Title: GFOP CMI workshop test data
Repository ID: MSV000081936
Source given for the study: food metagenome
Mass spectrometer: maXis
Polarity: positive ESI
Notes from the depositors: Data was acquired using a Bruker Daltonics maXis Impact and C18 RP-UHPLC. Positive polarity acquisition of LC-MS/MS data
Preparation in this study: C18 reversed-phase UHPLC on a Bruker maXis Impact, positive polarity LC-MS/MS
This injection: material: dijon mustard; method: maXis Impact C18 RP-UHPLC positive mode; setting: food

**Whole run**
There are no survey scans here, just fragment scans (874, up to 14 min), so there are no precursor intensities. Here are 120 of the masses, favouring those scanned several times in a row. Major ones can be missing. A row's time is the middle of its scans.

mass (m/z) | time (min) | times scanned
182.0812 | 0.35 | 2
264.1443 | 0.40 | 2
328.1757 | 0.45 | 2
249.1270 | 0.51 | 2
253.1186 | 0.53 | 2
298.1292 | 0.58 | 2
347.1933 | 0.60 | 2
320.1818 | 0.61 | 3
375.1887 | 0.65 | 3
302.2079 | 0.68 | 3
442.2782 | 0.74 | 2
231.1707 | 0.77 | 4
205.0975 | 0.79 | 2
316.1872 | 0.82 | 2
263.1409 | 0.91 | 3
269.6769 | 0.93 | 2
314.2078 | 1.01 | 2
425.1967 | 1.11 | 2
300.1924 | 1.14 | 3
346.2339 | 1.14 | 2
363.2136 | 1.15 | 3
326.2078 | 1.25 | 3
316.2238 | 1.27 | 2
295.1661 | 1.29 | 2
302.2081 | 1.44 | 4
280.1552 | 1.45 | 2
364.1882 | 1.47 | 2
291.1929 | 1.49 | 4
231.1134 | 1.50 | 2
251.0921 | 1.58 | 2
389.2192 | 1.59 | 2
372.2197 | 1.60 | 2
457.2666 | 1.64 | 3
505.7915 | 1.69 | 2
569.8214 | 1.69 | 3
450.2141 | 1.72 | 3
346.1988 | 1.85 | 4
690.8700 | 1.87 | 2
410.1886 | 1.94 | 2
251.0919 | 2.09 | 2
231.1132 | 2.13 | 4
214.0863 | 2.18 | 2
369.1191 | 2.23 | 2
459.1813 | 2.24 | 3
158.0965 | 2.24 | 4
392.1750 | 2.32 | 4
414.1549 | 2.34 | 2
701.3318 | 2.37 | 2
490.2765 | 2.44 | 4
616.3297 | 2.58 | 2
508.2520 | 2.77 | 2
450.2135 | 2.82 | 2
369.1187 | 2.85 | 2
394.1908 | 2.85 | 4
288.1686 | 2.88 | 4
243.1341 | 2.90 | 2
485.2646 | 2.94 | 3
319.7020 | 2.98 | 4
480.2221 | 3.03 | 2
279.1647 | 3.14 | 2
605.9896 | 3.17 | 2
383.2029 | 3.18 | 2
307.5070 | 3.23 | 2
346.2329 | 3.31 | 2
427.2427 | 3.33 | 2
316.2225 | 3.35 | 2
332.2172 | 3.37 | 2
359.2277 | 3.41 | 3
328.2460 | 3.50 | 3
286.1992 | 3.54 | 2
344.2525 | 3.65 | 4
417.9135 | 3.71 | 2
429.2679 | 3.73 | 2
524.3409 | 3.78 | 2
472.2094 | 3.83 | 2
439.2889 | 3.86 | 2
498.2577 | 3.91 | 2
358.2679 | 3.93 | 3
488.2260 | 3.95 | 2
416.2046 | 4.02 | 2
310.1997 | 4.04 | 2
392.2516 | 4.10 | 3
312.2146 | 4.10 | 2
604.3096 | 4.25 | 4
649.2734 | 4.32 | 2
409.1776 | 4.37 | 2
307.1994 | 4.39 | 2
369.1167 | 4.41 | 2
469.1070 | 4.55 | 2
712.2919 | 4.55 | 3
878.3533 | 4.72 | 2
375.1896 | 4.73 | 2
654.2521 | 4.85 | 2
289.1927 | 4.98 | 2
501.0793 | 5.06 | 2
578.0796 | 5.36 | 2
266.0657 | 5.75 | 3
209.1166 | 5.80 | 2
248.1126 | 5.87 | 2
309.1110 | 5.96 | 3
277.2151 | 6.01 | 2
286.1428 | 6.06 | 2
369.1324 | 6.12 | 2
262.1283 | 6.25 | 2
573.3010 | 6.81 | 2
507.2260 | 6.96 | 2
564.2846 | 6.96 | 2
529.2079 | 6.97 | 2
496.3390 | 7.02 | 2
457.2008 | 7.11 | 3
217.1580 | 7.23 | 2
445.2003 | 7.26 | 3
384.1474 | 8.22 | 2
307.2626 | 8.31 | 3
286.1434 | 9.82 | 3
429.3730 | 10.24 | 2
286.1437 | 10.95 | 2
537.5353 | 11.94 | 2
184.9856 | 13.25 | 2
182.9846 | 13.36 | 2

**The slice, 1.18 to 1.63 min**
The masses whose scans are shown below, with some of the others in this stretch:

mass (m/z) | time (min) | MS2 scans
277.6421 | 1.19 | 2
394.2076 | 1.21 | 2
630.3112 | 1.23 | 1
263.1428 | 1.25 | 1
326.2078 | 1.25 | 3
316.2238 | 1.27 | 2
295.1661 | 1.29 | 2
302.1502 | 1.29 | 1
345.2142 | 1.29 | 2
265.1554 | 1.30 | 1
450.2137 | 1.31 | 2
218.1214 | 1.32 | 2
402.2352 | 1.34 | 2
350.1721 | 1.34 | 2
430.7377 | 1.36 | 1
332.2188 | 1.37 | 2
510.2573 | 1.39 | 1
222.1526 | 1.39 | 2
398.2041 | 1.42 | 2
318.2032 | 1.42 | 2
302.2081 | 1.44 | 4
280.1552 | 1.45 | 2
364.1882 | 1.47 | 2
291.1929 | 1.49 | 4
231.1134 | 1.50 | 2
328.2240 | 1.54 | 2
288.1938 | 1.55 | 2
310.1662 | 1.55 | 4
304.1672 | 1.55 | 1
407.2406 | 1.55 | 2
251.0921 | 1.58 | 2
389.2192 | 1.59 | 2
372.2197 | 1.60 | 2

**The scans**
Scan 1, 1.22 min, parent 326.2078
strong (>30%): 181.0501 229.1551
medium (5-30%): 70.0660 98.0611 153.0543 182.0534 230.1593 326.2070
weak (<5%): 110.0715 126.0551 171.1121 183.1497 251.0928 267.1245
C16H28N3O4+; most likely C16H27N3O4 as [M+H]+. No structure assigned. (p = 0.96). Class: Polypeptides.
Assigned peaks: 70.0660 C4H8N+; 98.0611 C5H8NO+; 126.0551 C6H8NO2+; 153.0543 C8H9O3+; 181.0501 C9H9O4+; 229.1551 C11H21N2O3+ (C5H7NO lost); 326.2070 precursor
Chance of each structure for C16H27N3O4 [M+H]+: Pro-Pro-Ile, CCC(C)C(NC(=O)C1CCCN1C(=O)C1CCCN1)C(=O)O 45%; Pro-Pro-Leu, CC(C)CC(NC(=O)C1CCCN1C(=O)C1CCCN1)C(=O)O 5%; other 50%

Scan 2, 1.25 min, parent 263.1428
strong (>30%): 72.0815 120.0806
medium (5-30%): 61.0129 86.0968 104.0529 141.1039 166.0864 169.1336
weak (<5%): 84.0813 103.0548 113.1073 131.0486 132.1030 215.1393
C11H23N2O3S+; most likely C11H22N2O3S as [M+H]+. No structure assigned. (p = 0.93).
Assigned peaks: 72.0815 C4H10N+; 86.0968 C5H12N+; 103.0548 C8H7+; 104.0529 C4H10NS+; 120.0806 C8H10N+; 131.0486 C9H7O+; 132.1030 C6H14NO2+; 141.1039 C7H13N2O+; 166.0864 C9H12NO2+; 169.1336 C9H17N2O+ (C2H6O2S lost); 215.1393 C10H19N2O3+ (CH4S lost)

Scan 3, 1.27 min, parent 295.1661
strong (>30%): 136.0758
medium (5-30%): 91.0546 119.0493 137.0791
Level 2: H-Tyr-Leu-OH | C15H22N2O4 | [M+H]+ | CC(C)CC(NC(=O)C(N)Cc1ccc(O)cc1)C(=O)O The isomer H-Tyr-Ile-OH (CCC(C)C(NC(=O)C(N)Cc1ccc(O)cc1)C(=O)O) fits about as well. Class: Carboxylic acids and derivatives.
Assigned peaks: 91.0546 C7H7+; 119.0493 C8H7O+; 136.0758 C8H10NO+

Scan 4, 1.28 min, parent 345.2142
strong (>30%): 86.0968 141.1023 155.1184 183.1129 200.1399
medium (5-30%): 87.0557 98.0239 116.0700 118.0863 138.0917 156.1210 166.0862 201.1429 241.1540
C15H29N4O5+; most likely C15H28N4O5 as [M+H]+. No structure assigned. (p = 0.99).
Assigned peaks: 86.0968 C5H12N+; 87.0557 C3H7N2O+; 98.0239 C4H4NO2+; 116.0700 C5H10NO2+; 118.0863 C5H12NO2+; 138.0917 C8H12NO+; 141.1023 C7H13N2O+; 155.1184 C8H15N2O+; 166.0862 C9H12NO2+; 183.1129 C9H15N2O2+; 200.1399 C9H18N3O2+; 241.1540 C12H21N2O3+
Chance of each structure for C15H28N4O5 [M+H]+: Asn-Leu-Val, CC(C)CC(NC(=O)C(N)CC(N)=O)C(=O)NC(C(=O)O)C(C)C 15%; Asn-Ile-Val, CCC(C)C(NC(=O)C(N)CC(N)=O)C(=O)NC(C(=O)O)C(C)C 11%; other 74%

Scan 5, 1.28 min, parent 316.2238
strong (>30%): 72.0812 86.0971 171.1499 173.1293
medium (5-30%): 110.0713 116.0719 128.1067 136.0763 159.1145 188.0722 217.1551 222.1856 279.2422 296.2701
C15H30N3O4+; most likely C15H29N3O4 as [M+H]+. No structure assigned. (p = 0.95).
Assigned peaks: 72.0812 C4H10N+; 86.0971 C5H12N+; 110.0713 C5H8N3+; 116.0719 C5H10NO2+; 128.1067 C7H14NO+; 136.0763 C8H10NO+; 171.1499 C9H19N2O+; 173.1293 C8H17N2O2+; 217.1551 C10H21N2O3+ (C5H9NO lost); 222.1856 C14H24NO+ (CH6N2O3 lost)

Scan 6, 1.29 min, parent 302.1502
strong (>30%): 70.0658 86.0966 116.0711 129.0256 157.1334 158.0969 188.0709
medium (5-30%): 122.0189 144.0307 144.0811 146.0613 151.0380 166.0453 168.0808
Low-mass fragments fit 116.0711 C5H10NO2+, 86.0966 C5H12N+, 70.0658 C4H8N+. Commonly read as 86.0966 (leucine or isoleucine immonium), 70.0658 (proline immonium), though other structures fit.

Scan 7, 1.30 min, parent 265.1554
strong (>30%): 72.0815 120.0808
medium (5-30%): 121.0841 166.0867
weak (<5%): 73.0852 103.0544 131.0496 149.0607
C14H21N2O3+; most likely C14H20N2O3 as [M+H]+. No structure assigned. (p = 1.00). Class: Carboxylic acids and derivatives.
Assigned peaks: 72.0815 C4H10N+; 103.0544 C8H7+; 120.0808 C8H10N+; 166.0867 C9H12NO2+ (C5H9NO lost)
Chance of each structure for C14H20N2O3 [M+H]+: Valylphenylalanine, CC(C)C(N)C(=O)NC(Cc1ccccc1)C(=O)O 10%; other 90%

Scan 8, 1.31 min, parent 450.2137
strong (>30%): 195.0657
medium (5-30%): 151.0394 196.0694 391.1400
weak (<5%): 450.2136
C23H32NO8+; most likely C23H32NO8 as [M]+. No structure assigned. (p = 0.85). Class: Benzene and substituted derivatives.
Assigned peaks: 151.0394 C8H7O3+; 195.0657 C10H11O4+; 391.1400 C20H23O8+ (C3H9N lost); 450.2136 precursor
Chance of each structure for C23H32NO8 [M]+: COc1cc(C(O)C(CO)Oc2ccc(C(=O)OCC[N+](C)(C)C)cc2OC)ccc1O (in silico) 20%; other 80%

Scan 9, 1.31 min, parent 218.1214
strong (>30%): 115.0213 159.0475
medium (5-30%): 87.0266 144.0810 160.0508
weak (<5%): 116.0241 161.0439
Neutral losses: C3H9N to 159.0475. Ranked ion formulas (unconfirmed): C10H20NO2S+, score 0.50.

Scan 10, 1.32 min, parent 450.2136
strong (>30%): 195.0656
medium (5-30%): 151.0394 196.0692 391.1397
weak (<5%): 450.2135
C23H32NO8+; most likely C23H32NO8 as [M]+. No structure assigned. (p = 0.85). Class: Benzene and substituted derivatives.
Assigned peaks: 151.0394 C8H7O3+; 195.0656 C10H11O4+; 391.1397 C20H23O8+ (C3H9N lost); 450.2135 precursor
Chance of each structure for C23H32NO8 [M]+: COc1cc(C(O)C(CO)Oc2ccc(C(=O)OCC[N+](C)(C)C)cc2OC)ccc1O (in silico) 20%; other 80%

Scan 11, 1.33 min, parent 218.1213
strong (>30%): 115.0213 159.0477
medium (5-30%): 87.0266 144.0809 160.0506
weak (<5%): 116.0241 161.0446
Neutral losses: C3H9N to 159.0477. Ranked ion formulas (unconfirmed): C10H20NO2S+, score 0.82. Top candidate: [M+H]+ of C10H19NO2S. If C10H20NO2S+: fragment formulas: 159.0477 C7H11O2S+, 115.0213 C5H7OS+, 87.0266 C4H7S+.

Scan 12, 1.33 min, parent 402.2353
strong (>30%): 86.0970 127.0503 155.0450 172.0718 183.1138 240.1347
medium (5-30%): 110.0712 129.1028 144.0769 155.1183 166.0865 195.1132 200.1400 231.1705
Ion formula probably C17H32N5O6+. A better scan would help confirm this. (p = 0.69).
Assigned peaks: 86.0970 C5H12N+; 110.0712 C5H8N3+; 127.0503 C5H7N2O2+; 129.1028 C6H13N2O+; 144.0769 C5H10N3O2+; 155.0450 C6H7N2O3+; 155.1183 C8H15N2O+; 166.0865 C9H12NO2+; 172.0718 C6H10N3O3+; 183.1138 C9H15N2O2+; 195.1132 C10H15N2O2+; 200.1400 C9H18N3O2+; 231.1705 C11H23N2O3+; 240.1347 C11H18N3O3+

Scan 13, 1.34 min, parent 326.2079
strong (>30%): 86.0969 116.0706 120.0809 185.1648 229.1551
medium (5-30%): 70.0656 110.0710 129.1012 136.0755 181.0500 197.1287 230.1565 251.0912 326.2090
C16H28N3O4+; most likely C16H27N3O4 as [M+H]+. No structure assigned. (p = 0.94).
Assigned peaks: 70.0656 C4H8N+; 86.0969 C5H12N+; 110.0710 C5H8N3+; 116.0706 C5H10NO2+; 120.0809 C8H10N+; 129.1012 C6H13N2O+; 136.0755 C8H10NO+; 181.0500 C9H9O4+; 185.1648 C10H21N2O+; 197.1287 C10H17N2O2+; 229.1551 C11H21N2O3+ (C5H7NO lost); 326.2090 precursor
Chance of each structure for C16H27N3O4 [M+H]+: Pro-Pro-Ile, CCC(C)C(NC(=O)C1CCCN1C(=O)C1CCCN1)C(=O)O 8%; Pro-Ile-Pro, CCC(C)C(NC(=O)C1CCCN1)C(=O)N1CCCC1C(=O)O 4%; other 88%

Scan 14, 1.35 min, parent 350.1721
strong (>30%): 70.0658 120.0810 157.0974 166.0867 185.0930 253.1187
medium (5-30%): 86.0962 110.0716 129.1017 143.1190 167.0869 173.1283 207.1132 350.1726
Tentatively Pro-Ser-Phe, O=C(O)C(Cc1ccccc1)NC(=O)C(CO)NC(=O)C1CCCN1 or a related isomer (C17H23N3O5, [M+H]+). (p = 0.66).
Assigned peaks: 70.0658 C4H8N+; 86.0962 C5H12N+; 110.0716 C5H8N3+; 120.0810 C8H10N+; 129.1017 C6H13N2O+; 143.1190 C7H15N2O+; 157.0974 C7H13N2O2+; 166.0867 C9H12NO2+; 167.0869 C13H11+; 173.1283 C8H17N2O2+; 185.0930 C8H13N2O3+; 207.1132 C11H15N2O2+; 253.1187 C12H17N2O4+ (C5H7NO lost); 350.1726 precursor

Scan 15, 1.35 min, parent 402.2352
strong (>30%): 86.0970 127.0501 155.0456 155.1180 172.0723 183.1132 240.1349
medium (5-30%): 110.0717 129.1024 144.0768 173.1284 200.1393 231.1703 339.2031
Low-mass fragments fit 86.0970 C5H12N+. Commonly read as 86.0970 (leucine or isoleucine immonium), though other structures fit.

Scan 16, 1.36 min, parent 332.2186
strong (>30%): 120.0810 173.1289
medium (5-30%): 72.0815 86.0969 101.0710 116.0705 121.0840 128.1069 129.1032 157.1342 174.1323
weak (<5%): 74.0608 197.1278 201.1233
C15H30N3O5+; most likely C15H29N3O5 as [M+H]+. No structure assigned. (p = 0.97). Class: Carboxylic acids and derivatives.
Assigned peaks: 72.0815 C4H10N+; 74.0608 C3H8NO+; 86.0969 C5H12N+; 101.0710 C4H9N2O+; 116.0705 C5H10NO2+; 120.0810 C8H10N+; 128.1069 C7H14NO+; 129.1032 C6H13N2O+; 157.1342 C8H17N2O+; 173.1289 C8H17N2O2+
Chance of each structure for C15H29N3O5 [M+H]+: Thr-Val-Ile, CCC(C)C(NC(=O)C(NC(=O)C(N)C(C)O)C(C)C)C(=O)O 19%; Thr-Val-Leu, CC(C)CC(NC(=O)C(NC(=O)C(N)C(C)O)C(C)C)C(=O)O 17%; other 64%

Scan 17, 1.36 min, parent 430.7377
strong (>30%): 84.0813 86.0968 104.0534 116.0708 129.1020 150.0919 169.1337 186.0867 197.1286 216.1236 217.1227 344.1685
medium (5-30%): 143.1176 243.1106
Low-mass fragments fit 116.0708 C5H10NO2+, 86.0968 C5H12N+, 84.0813 C5H10N+. Commonly read as 86.0968 (leucine or isoleucine immonium), 84.0813 (lysine or pipecolate immonium), though other structures fit.

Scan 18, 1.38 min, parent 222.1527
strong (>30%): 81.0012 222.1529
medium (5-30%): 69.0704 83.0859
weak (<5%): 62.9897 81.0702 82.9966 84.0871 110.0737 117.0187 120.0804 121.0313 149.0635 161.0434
Composition C10H24NO2S+; not identified further. (p = 0.91). Class: Sulfonyls.
Assigned peaks: 62.9897 CH3OS+; 69.0704 C5H9+; 81.0012 CH5O2S+; 81.0702 C6H9+; 82.9966 C4H3S+; 83.0859 C6H11+; 121.0313 C4H9O2S+; 149.0635 C6H13O2S+ (C4H11N lost); 222.1529 precursor

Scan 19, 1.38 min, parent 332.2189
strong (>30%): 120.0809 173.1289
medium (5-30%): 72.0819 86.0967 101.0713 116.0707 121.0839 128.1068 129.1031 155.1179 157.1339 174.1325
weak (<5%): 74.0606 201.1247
C15H30N3O5+; most likely C15H29N3O5 as [M+H]+. No structure assigned. (p = 0.97).
Assigned peaks: 72.0819 C4H10N+; 74.0606 C3H8NO+; 86.0967 C5H12N+; 101.0713 C4H9N2O+; 116.0707 C5H10NO2+; 120.0809 C8H10N+; 128.1068 C7H14NO+; 129.1031 C6H13N2O+; 155.1179 C8H15N2O+; 157.1339 C8H17N2O+; 173.1289 C8H17N2O2+
Chance of each structure for C15H29N3O5 [M+H]+: Thr-Val-Ile, CCC(C)C(NC(=O)C(NC(=O)C(N)C(C)O)C(C)C)C(=O)O 19%; Thr-Val-Leu, CC(C)CC(NC(=O)C(NC(=O)C(N)C(C)O)C(C)C)C(=O)O 17%; other 64%

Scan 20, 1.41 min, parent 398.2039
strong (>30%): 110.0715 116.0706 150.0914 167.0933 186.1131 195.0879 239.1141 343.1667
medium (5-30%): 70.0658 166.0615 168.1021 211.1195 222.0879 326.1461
Low-mass fragments fit 116.0706 C5H10NO2+, 70.0658 C4H8N+. Commonly read as 70.0658 (proline immonium), though other structures fit.

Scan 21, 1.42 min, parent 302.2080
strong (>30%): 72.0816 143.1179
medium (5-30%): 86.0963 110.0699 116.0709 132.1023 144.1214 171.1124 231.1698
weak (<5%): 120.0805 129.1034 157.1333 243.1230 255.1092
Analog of H-Leu-Ile-OH (CCC(C)C(NC(=O)C(N)CC(C)C)C(=O)O); mass difference +57.0215, +C2H3NO. Likely C14H27N3O4, observed as [M+H]+. The scaffold is a hypothesis.
Assigned peaks: 72.0816 C4H10N+; 86.0963 C5H12N+; 116.0709 C5H10NO2+; 120.0805 C8H10N+; 129.1034 C6H13N2O+; 132.1023 C6H14NO2+; 143.1179 C7H15N2O+

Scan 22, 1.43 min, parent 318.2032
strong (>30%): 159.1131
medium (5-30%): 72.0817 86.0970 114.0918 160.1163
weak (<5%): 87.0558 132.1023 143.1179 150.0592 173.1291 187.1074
C14H28N3O5+; most likely C14H27N3O5 as [M+H]+. No structure assigned. (p = 0.97). Class: Carboxylic acids and derivatives.
Assigned peaks: 72.0817 C4H10N+; 86.0970 C5H12N+; 114.0918 C6H12NO+; 143.1179 C7H15N2O+; 159.1131 C7H15N2O2+; 173.1291 C8H17N2O2+
Chance of each structure for C14H27N3O5 [M+H]+: Ser-Val-Leu, CC(C)CC(NC(=O)C(NC(=O)C(N)CO)C(C)C)C(=O)O 15%; Ser-Val-Ile, CCC(C)C(NC(=O)C(NC(=O)C(N)CO)C(C)C)C(=O)O 12%; other 73%

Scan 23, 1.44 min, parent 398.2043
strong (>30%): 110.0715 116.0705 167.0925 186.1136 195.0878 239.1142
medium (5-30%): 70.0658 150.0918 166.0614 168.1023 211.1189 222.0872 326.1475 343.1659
Low-mass fragments fit 116.0705 C5H10NO2+, 70.0658 C4H8N+. Commonly read as 70.0658 (proline immonium), though other structures fit.

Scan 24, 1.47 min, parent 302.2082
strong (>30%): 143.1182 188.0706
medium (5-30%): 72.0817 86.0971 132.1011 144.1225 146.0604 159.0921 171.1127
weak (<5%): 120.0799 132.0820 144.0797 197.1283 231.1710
C14H28N3O4+; most likely C14H27N3O4 as [M+H]+. No structure assigned. (p = 0.95).
Assigned peaks: 72.0817 C4H10N+; 86.0971 C5H12N+; 132.0820 C9H10N+; 132.1011 C6H14NO2+; 143.1182 C7H15N2O+; 144.0797 C10H10N+; 146.0604 C9H8NO+; 159.0921 C10H11N2+; 171.1127 C8H15N2O2+; 231.1710 C11H23N2O3+ (C3H5NO lost)
Chance of each structure for C14H27N3O4 [M+H]+: Ala-Val-Ile, CCC(C)C(NC(=O)C(NC(=O)C(C)N)C(C)C)C(=O)O 17%; Ala-Val-Leu, CC(C)CC(NC(=O)C(NC(=O)C(C)N)C(C)C)C(=O)O 12%; other 71%

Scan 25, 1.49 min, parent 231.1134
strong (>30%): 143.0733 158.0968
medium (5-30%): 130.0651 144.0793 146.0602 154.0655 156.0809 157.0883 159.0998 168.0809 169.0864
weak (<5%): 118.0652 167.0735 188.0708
[M+H]+ of Tetrahydroharman-3-carboxylic acid (C13H14N2O2); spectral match. CC1NC(C(=O)O)Cc2c1[nH]c1ccccc21 Stereochemistry is not determined.
Assigned peaks: 118.0652 C8H8N+; 130.0651 C9H8N+ indolylmethyl (quinolinium); 146.0602 C9H8NO+ (C4H7NO lost); 154.0655 C11H8N+ (C2H7NO2 lost); 156.0809 C11H10N+ (C2H5NO2 lost); 158.0968 C11H12N+ (C2H3NO2 lost); 168.0809 C12H10N+ (CH5NO2 lost); 188.0708 C11H10NO2+ (C2H5N lost)

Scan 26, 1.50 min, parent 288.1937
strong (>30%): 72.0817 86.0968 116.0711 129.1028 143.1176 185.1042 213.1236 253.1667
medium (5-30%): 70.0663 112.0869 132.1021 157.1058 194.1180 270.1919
Low-mass fragments fit 116.0711 C5H10NO2+, 86.0968 C5H12N+, 72.0817 C4H10N+, 70.0663 C4H8N+. Commonly read as 86.0968 (leucine or isoleucine immonium), 70.0663 (proline immonium), though other structures fit.

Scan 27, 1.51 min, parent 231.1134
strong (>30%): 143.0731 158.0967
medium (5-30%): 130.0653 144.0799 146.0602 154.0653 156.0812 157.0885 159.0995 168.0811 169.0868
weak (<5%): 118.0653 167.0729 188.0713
[M+H]+, C13H14N2O2, CC1NC(C(=O)O)Cc2c1[nH]c1ccccc21, Tetrahydroharman-3-carboxylic acid [level 2]. Class: Harmala alkaloids.
Assigned peaks: 118.0653 C8H8N+; 130.0653 C9H8N+ indolylmethyl (quinolinium); 144.0799 C10H10N+ (C3H5NO2 lost); 146.0602 C9H8NO+ (C4H7NO lost); 154.0653 C11H8N+ (C2H7NO2 lost); 156.0812 C11H10N+ (C2H5NO2 lost); 158.0967 C11H12N+ (C2H3NO2 lost); 168.0811 C12H10N+ (CH5NO2 lost); 188.0713 C11H10NO2+ (C2H5N lost)

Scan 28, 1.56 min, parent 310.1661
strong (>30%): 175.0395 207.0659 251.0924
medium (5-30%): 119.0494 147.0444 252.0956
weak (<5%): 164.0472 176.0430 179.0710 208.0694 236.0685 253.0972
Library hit: Sinapine; C16H24NO5; [M]+; COc1cc(C=CC(=O)OCC[N+](C)(C)C)cc(OC)c1O.
Assigned peaks: 119.0494 C8H7O+; 147.0444 C9H7O2+ coumaroyl acylium; 179.0710 C10H11O3+; 207.0659 C11H11O4+; 251.0924 C13H15O5+ (C3H9N lost)

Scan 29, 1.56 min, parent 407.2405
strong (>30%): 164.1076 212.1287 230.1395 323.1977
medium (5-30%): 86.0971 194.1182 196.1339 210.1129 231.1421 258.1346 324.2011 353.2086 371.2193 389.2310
Neutral losses: 2 H2O to 371.2193, 3 H2O to 353.2086. Low-mass fragments fit 86.0971 C5H12N+. Ranked ion formulas (unconfirmed): C18H35N2O8+, score 0.13.

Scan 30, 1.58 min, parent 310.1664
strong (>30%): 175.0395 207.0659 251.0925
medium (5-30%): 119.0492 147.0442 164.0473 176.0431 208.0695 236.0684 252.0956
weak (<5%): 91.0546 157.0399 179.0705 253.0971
Sinapine, C16H24NO5, [M]+, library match (level 2). SMILES COc1cc(C=CC(=O)OCC[N+](C)(C)C)cc(OC)c1O No standard was run, so an isomer is possible.
Assigned peaks: 119.0492 C8H7O+; 147.0442 C9H7O2+ coumaroyl acylium; 179.0705 C10H11O3+; 207.0659 C11H11O4+; 251.0925 C13H15O5+ (C3H9N lost)

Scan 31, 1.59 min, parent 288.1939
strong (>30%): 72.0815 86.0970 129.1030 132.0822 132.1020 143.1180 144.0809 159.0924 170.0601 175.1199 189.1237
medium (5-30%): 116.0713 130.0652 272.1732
Low-mass fragments fit 116.0713 C5H10NO2+, 86.0970 C5H12N+, 72.0815 C4H10N+. Commonly read as 86.0970 (leucine or isoleucine immonium), though other structures fit.

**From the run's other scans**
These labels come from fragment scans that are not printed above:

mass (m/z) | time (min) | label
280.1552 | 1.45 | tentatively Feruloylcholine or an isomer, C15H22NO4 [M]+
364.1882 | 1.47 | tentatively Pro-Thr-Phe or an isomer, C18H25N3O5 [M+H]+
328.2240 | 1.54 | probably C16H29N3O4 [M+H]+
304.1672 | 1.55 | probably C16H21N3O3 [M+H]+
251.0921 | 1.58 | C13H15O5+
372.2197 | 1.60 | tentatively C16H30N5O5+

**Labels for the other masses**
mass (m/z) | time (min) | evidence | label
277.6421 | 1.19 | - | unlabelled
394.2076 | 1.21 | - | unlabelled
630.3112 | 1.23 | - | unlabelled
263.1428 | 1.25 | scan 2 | probably C11H22N2O3S [M+H]+
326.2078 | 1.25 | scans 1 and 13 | probably C16H27N3O4 [M+H]+
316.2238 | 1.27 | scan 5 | probably C15H29N3O4 [M+H]+
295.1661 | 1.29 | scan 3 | putatively H-Tyr-Leu-OH or an isomer, C15H22N2O4 [M+H]+
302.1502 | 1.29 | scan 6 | unlabelled
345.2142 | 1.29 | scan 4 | probably C15H28N4O5 [M+H]+
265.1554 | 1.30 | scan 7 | probably C14H20N2O3 [M+H]+
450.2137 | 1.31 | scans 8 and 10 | probably C23H32NO8 [M]+
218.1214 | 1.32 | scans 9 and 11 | unlabelled
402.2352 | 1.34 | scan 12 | tentatively C17H32N5O6+
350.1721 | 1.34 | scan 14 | tentatively Pro-Ser-Phe or an isomer, C17H23N3O5 [M+H]+
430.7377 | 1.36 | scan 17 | unlabelled
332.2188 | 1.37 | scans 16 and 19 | probably C15H29N3O5 [M+H]+
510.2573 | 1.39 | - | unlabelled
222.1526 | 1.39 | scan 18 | C10H24NO2S+
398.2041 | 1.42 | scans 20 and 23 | unlabelled
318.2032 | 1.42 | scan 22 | probably C14H27N3O5 [M+H]+
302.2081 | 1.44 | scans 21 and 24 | probably C14H27N3O4 [M+H]+
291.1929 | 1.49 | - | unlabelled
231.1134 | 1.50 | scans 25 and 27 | putatively Tetrahydroharman-3-carboxylic acid, C13H14N2O2 [M+H]+
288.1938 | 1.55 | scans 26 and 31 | unlabelled
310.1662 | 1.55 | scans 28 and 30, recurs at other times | putatively Sinapine, C16H24NO5 [M]+ (perhaps background, or a peak's tail)
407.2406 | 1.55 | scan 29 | unlabelled
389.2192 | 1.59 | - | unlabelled